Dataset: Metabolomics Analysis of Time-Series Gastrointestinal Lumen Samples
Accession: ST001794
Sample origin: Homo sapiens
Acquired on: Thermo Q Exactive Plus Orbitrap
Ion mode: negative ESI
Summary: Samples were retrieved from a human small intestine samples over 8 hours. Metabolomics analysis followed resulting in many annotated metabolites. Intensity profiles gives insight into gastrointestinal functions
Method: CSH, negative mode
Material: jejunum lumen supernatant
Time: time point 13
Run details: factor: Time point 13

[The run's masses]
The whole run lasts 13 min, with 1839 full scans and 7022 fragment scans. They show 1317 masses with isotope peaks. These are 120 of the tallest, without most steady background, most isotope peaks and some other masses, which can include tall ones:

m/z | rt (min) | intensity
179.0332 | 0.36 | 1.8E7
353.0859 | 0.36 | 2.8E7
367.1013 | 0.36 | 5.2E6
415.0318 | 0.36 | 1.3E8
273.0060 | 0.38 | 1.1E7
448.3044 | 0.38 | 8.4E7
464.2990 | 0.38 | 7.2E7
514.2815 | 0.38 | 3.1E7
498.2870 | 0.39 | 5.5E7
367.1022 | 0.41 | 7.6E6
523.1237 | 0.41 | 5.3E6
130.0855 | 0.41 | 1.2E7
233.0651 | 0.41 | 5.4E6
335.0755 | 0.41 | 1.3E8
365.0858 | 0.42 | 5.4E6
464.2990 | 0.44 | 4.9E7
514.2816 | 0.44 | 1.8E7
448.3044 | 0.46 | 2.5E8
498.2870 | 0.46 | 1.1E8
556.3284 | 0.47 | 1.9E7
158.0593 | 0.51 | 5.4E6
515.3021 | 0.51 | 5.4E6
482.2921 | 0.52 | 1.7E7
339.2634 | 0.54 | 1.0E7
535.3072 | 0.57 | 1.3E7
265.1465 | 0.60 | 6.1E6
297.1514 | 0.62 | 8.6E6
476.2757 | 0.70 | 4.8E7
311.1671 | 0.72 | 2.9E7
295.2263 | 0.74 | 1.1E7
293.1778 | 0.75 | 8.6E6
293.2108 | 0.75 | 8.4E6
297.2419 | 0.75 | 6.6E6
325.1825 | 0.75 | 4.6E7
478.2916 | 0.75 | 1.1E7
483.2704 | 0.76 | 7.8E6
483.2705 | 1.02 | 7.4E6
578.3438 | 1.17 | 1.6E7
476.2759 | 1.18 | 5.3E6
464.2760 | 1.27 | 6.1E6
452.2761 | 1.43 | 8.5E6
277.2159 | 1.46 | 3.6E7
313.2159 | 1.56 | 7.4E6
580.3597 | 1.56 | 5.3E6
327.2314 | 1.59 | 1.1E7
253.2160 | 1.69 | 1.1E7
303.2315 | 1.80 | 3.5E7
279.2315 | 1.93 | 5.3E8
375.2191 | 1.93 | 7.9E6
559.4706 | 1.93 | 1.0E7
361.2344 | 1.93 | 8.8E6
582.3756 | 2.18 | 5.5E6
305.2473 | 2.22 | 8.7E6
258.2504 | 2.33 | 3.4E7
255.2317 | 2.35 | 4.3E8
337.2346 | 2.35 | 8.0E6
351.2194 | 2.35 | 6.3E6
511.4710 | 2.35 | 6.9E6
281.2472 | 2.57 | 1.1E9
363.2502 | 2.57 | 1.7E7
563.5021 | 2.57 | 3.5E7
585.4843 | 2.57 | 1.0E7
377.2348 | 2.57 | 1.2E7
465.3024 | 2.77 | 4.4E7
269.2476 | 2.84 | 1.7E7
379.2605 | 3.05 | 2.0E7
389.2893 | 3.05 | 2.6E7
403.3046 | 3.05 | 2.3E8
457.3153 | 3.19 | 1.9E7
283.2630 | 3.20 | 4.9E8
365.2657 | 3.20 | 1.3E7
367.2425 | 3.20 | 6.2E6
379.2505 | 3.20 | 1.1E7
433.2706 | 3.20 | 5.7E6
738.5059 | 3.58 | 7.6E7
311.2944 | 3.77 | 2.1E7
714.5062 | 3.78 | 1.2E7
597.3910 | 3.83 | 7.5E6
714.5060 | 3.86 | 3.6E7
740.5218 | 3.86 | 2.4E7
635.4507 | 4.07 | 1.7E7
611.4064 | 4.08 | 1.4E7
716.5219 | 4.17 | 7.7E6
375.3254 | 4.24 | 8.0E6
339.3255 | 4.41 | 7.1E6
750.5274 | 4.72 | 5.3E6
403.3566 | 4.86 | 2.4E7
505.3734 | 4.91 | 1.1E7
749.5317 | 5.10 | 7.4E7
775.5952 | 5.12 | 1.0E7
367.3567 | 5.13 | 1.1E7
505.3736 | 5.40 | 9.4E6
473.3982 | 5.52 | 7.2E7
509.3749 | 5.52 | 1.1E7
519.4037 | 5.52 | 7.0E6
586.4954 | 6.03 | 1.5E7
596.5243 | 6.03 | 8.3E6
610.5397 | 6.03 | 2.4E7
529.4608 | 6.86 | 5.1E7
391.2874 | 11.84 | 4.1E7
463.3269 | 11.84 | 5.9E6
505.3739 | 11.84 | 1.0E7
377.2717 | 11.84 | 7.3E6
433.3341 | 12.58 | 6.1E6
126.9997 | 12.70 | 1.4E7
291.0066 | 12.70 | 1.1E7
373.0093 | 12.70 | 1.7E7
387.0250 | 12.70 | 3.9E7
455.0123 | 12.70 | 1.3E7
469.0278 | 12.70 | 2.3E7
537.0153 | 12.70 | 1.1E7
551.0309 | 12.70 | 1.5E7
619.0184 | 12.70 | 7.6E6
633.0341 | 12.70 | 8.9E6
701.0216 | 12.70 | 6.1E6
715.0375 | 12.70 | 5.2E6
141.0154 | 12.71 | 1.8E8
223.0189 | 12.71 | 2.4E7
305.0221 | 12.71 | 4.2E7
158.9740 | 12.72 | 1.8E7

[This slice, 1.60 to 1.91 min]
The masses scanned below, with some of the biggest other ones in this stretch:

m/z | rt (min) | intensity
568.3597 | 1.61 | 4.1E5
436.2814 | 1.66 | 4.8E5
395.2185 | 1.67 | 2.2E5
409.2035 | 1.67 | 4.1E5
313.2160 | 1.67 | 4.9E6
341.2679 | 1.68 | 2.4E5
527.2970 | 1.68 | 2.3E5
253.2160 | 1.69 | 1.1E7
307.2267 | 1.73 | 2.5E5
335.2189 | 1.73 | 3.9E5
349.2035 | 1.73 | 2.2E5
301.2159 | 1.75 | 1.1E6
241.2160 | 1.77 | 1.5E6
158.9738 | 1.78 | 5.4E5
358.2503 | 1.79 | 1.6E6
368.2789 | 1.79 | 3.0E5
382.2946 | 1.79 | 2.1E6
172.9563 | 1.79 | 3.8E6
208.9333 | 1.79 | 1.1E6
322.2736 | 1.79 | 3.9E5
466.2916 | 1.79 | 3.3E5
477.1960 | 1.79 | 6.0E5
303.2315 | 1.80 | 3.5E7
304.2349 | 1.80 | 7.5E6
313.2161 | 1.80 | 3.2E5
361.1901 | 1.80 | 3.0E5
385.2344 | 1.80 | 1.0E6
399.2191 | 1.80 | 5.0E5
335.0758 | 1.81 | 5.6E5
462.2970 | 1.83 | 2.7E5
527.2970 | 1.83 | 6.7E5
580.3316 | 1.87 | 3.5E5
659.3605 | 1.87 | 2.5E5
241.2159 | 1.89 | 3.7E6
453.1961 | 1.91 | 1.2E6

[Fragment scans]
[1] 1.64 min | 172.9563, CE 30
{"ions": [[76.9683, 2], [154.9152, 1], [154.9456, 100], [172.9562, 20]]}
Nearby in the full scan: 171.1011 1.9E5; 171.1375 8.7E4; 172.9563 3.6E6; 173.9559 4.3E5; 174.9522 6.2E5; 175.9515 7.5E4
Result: Composition C7H3Cl2O-; not identified further. Possibly formed in the source.

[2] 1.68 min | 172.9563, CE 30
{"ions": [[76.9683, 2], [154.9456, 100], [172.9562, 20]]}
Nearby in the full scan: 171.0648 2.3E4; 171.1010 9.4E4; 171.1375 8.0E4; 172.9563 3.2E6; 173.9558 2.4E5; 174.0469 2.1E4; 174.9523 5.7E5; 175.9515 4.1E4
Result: Composition C7H3Cl2O-; not identified further. Possibly formed in the source.

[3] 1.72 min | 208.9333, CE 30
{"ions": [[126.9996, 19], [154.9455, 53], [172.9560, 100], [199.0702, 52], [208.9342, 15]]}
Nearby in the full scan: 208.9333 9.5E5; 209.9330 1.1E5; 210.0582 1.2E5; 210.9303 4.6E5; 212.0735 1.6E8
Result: Ion C7H4Cl3O-, likely [M-H]- of C7H5Cl3O; structure open.
Fragment ions:
208.9342 = precursor
172.9560 = C7H3Cl2O- (loss of HCl)

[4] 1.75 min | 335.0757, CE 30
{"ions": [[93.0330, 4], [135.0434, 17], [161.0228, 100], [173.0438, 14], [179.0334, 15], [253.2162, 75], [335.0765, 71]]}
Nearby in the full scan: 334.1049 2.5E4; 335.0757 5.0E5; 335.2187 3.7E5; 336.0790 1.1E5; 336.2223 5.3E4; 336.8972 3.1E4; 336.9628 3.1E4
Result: Ion C16H15O8-, likely [M-H]- of C16H16O8; structure open. Class: Cinnamic acids and derivatives.
Fragment ions:
335.0765 = precursor
179.0334 = C9H7O4-
173.0438 = C7H9O5-
161.0228 = C9H5O3-
135.0434 = C8H7O2-
Structure candidates, most likely first:
Dattelic acid, O=C(C=Cc1ccc(O)c(O)c1)OC1CC(C(=O)O)=CC(O)C1O as [M-H]-, p=22%
Chlorogenic Acid, O=C(C=Cc1ccc(O)c(O)c1)OC1CC(O)(C(=O)O)CC(O)C1O as [M-H-H2O]-, p=13%
3-Caffeoylquinic acid lactone, O=C(C=Cc1ccc(O)c(O)c1)OC1CC2(O)CC(OC2=O)C1O as [M-H]-, p=12%
O=C(C=Cc1ccc(O)c(O)c1)OC1CC2(O)CC(O)C1OC2=O as [M-H]-, p=8%
O=C(C=Cc1ccc(O)c(O)c1)OC12CC(O)C(O)C(C1)OC2=O as [M-H]-, p=7%
not listed, p=38%

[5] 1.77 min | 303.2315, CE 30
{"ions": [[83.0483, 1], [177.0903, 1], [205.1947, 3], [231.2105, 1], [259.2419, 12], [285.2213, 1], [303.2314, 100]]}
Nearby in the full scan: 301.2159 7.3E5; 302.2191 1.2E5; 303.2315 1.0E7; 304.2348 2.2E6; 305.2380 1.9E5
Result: Composition C20H31O2-; not identified further. Class: Fatty Acyls.
Fragment ions:
303.2314 = precursor
285.2213 = C20H29O- (loss of H2O)
259.2419 = C19H31- (loss of CO2)
231.2105 = C17H27- (loss of C3H4O2)
205.1947 = C15H25- (loss of C5H6O2)
177.0903 = C11H13O2-

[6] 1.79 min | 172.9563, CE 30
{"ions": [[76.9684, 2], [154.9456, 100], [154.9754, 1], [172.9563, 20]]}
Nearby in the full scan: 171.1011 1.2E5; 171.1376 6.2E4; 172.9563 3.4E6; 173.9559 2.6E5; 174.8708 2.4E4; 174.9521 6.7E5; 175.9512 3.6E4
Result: Composition C7H3Cl2O-; not identified further. Possibly formed in the source.

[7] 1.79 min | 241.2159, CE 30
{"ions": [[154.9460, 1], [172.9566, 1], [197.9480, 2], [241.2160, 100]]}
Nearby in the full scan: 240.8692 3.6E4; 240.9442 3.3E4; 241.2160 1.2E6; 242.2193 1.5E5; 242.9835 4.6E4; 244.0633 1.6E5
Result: Ion formula probably C15H29O2-. This scan alone may not settle the call.

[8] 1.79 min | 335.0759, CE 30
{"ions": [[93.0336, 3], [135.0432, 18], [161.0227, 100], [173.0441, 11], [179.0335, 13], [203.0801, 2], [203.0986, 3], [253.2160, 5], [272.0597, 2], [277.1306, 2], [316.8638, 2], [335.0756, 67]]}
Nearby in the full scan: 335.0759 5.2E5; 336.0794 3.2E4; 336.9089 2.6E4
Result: Ion C16H15O8-, likely [M-H]- of C16H16O8; structure open. Class: Cinnamic acids and derivatives.
Fragment ions:
335.0756 = precursor
179.0335 = C9H7O4-
173.0441 = C7H9O5-
161.0227 = C9H5O3-
135.0432 = C8H7O2-
Structure candidates for C16H16O8 [M-H]-, most likely first:
3-Caffeoylquinic acid lactone, O=C(C=Cc1ccc(O)c(O)c1)OC1CC2(O)CC(OC2=O)C1O, p=10%
4-Caffeoyl-1,5-quinide, O=C(C=Cc1ccc(O)c(O)c1)OC1C(O)CC2(O)CC1OC2=O, p=9%
4-o-caffeoylshikimic acid, O=C(C=Cc1ccc(O)c(O)c1)OC1C(O)C=C(C(=O)O)CC1O, p=4%
Dactylifric acid, O=C(C=Cc1ccc(O)c(O)c1)OC1C=C(C(=O)O)CC(O)C1O, p=4%
O=C(C=Cc1ccc(O)c(O)c1)OC1CC2(O)CC(O)C1OC2=O, p=3%
not listed, p=70%

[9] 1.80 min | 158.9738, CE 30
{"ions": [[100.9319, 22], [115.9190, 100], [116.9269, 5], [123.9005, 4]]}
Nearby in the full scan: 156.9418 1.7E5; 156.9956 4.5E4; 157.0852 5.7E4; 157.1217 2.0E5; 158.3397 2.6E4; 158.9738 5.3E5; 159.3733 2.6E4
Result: Reads as inorganic or metal-containing ion.

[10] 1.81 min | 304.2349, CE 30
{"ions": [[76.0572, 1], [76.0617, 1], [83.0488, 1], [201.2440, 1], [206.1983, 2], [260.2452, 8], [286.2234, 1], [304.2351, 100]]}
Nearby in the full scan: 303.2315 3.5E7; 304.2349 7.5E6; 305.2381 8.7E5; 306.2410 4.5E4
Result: Composition C20H31O2-; not identified further. The selected precursor is its M+1 isotope peak.

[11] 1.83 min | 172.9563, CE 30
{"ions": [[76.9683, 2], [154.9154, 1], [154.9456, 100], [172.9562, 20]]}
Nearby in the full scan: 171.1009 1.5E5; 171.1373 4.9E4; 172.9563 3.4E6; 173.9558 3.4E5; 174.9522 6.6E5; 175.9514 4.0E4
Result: Composition C7H3Cl2O-; not identified further. Possibly formed in the source.

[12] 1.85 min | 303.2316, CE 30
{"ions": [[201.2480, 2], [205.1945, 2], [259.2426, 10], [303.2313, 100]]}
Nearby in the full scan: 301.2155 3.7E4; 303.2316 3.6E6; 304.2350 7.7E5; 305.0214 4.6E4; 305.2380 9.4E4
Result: Ion C20H31O2-, likely [M-H]- of C20H32O2; structure open.
Fragment ions:
303.2313 = precursor
259.2426 = C19H31- (loss of CO2)
205.1945 = C15H25- (loss of C5H6O2)

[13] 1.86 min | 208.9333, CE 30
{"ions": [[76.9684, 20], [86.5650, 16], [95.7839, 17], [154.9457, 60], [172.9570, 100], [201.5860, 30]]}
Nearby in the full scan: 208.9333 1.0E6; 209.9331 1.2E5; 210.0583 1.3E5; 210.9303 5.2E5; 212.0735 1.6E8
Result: Composition C7H4Cl3O-; not identified further. This scan alone may not settle the call.

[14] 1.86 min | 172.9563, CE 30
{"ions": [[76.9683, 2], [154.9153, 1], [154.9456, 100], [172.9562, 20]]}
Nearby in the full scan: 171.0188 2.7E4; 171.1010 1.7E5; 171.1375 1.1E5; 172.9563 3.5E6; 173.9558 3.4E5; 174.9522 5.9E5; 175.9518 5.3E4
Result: Composition C7H3Cl2O-; not identified further. Possibly formed in the source.

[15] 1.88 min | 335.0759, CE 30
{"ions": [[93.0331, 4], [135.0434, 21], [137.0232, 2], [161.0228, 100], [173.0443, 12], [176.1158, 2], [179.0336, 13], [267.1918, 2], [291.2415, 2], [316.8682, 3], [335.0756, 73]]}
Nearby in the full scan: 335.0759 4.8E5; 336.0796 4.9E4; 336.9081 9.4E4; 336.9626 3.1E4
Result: Ion C16H15O8-, likely [M-H]- of C16H16O8; structure open. Class: Cinnamic acids and derivatives.
Fragment ions:
335.0756 = precursor
179.0336 = C9H7O4-
173.0443 = C7H9O5-
161.0228 = C9H5O3-
135.0434 = C8H7O2-
Structure candidates for C16H16O8 [M-H]-, most likely first:
3-Caffeoylquinic acid lactone, O=C(C=Cc1ccc(O)c(O)c1)OC1CC2(O)CC(OC2=O)C1O, p=10%
4-Caffeoyl-1,5-quinide, O=C(C=Cc1ccc(O)c(O)c1)OC1C(O)CC2(O)CC1OC2=O, p=9%
4-o-caffeoylshikimic acid, O=C(C=Cc1ccc(O)c(O)c1)OC1C(O)C=C(C(=O)O)CC1O, p=4%
Dactylifric acid, O=C(C=Cc1ccc(O)c(O)c1)OC1C=C(C(=O)O)CC(O)C1O, p=4%
O=C(C=Cc1ccc(O)c(O)c1)OC1CC2(O)CC(O)C1OC2=O, p=3%
not listed, p=70%

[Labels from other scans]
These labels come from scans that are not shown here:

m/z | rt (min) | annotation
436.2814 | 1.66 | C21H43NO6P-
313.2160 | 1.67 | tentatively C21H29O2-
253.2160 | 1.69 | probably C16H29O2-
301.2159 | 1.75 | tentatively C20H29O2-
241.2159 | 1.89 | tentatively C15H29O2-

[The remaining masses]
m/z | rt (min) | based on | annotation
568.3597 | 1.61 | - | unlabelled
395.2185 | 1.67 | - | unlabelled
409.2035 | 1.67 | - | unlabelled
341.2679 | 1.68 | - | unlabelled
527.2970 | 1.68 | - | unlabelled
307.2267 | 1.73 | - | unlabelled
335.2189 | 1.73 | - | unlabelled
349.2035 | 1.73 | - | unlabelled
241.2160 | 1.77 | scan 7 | tentatively C15H29O2-
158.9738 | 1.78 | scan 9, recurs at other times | probably an inorganic or metal-containing ion (perhaps background, or a peak's tail)
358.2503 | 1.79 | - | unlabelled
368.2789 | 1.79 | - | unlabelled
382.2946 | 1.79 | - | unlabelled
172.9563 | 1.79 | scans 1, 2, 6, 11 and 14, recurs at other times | probably C7H3Cl2O- (perhaps background, or a peak's tail)
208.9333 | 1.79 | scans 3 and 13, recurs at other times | probably C7H5Cl3O [M-H]- (perhaps background, or a peak's tail)
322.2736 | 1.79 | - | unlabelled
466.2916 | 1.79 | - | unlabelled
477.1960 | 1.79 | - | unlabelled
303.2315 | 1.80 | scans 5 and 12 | probably C20H32O2 [M-H]-
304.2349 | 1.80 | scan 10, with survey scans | probably an isotope peak of 303.2315
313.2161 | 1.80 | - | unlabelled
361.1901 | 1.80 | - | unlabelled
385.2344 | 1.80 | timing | probably [M-H+CH3COONa]- of the molecule that gives 303.2315 (C20H32O2)
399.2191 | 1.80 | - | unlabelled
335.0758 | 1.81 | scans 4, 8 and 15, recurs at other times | probably C16H16O8 [M-H]- (perhaps background, or a peak's tail)
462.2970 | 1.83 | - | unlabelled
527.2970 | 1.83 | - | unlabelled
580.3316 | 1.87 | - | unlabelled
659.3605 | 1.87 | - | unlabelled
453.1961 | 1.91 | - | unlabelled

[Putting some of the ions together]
- At 1.80 min, 2 masses probably come from one molecule, C20H32O2: 303.2315 [M-H]- and 385.2344 [M-H+CH3COONa]-.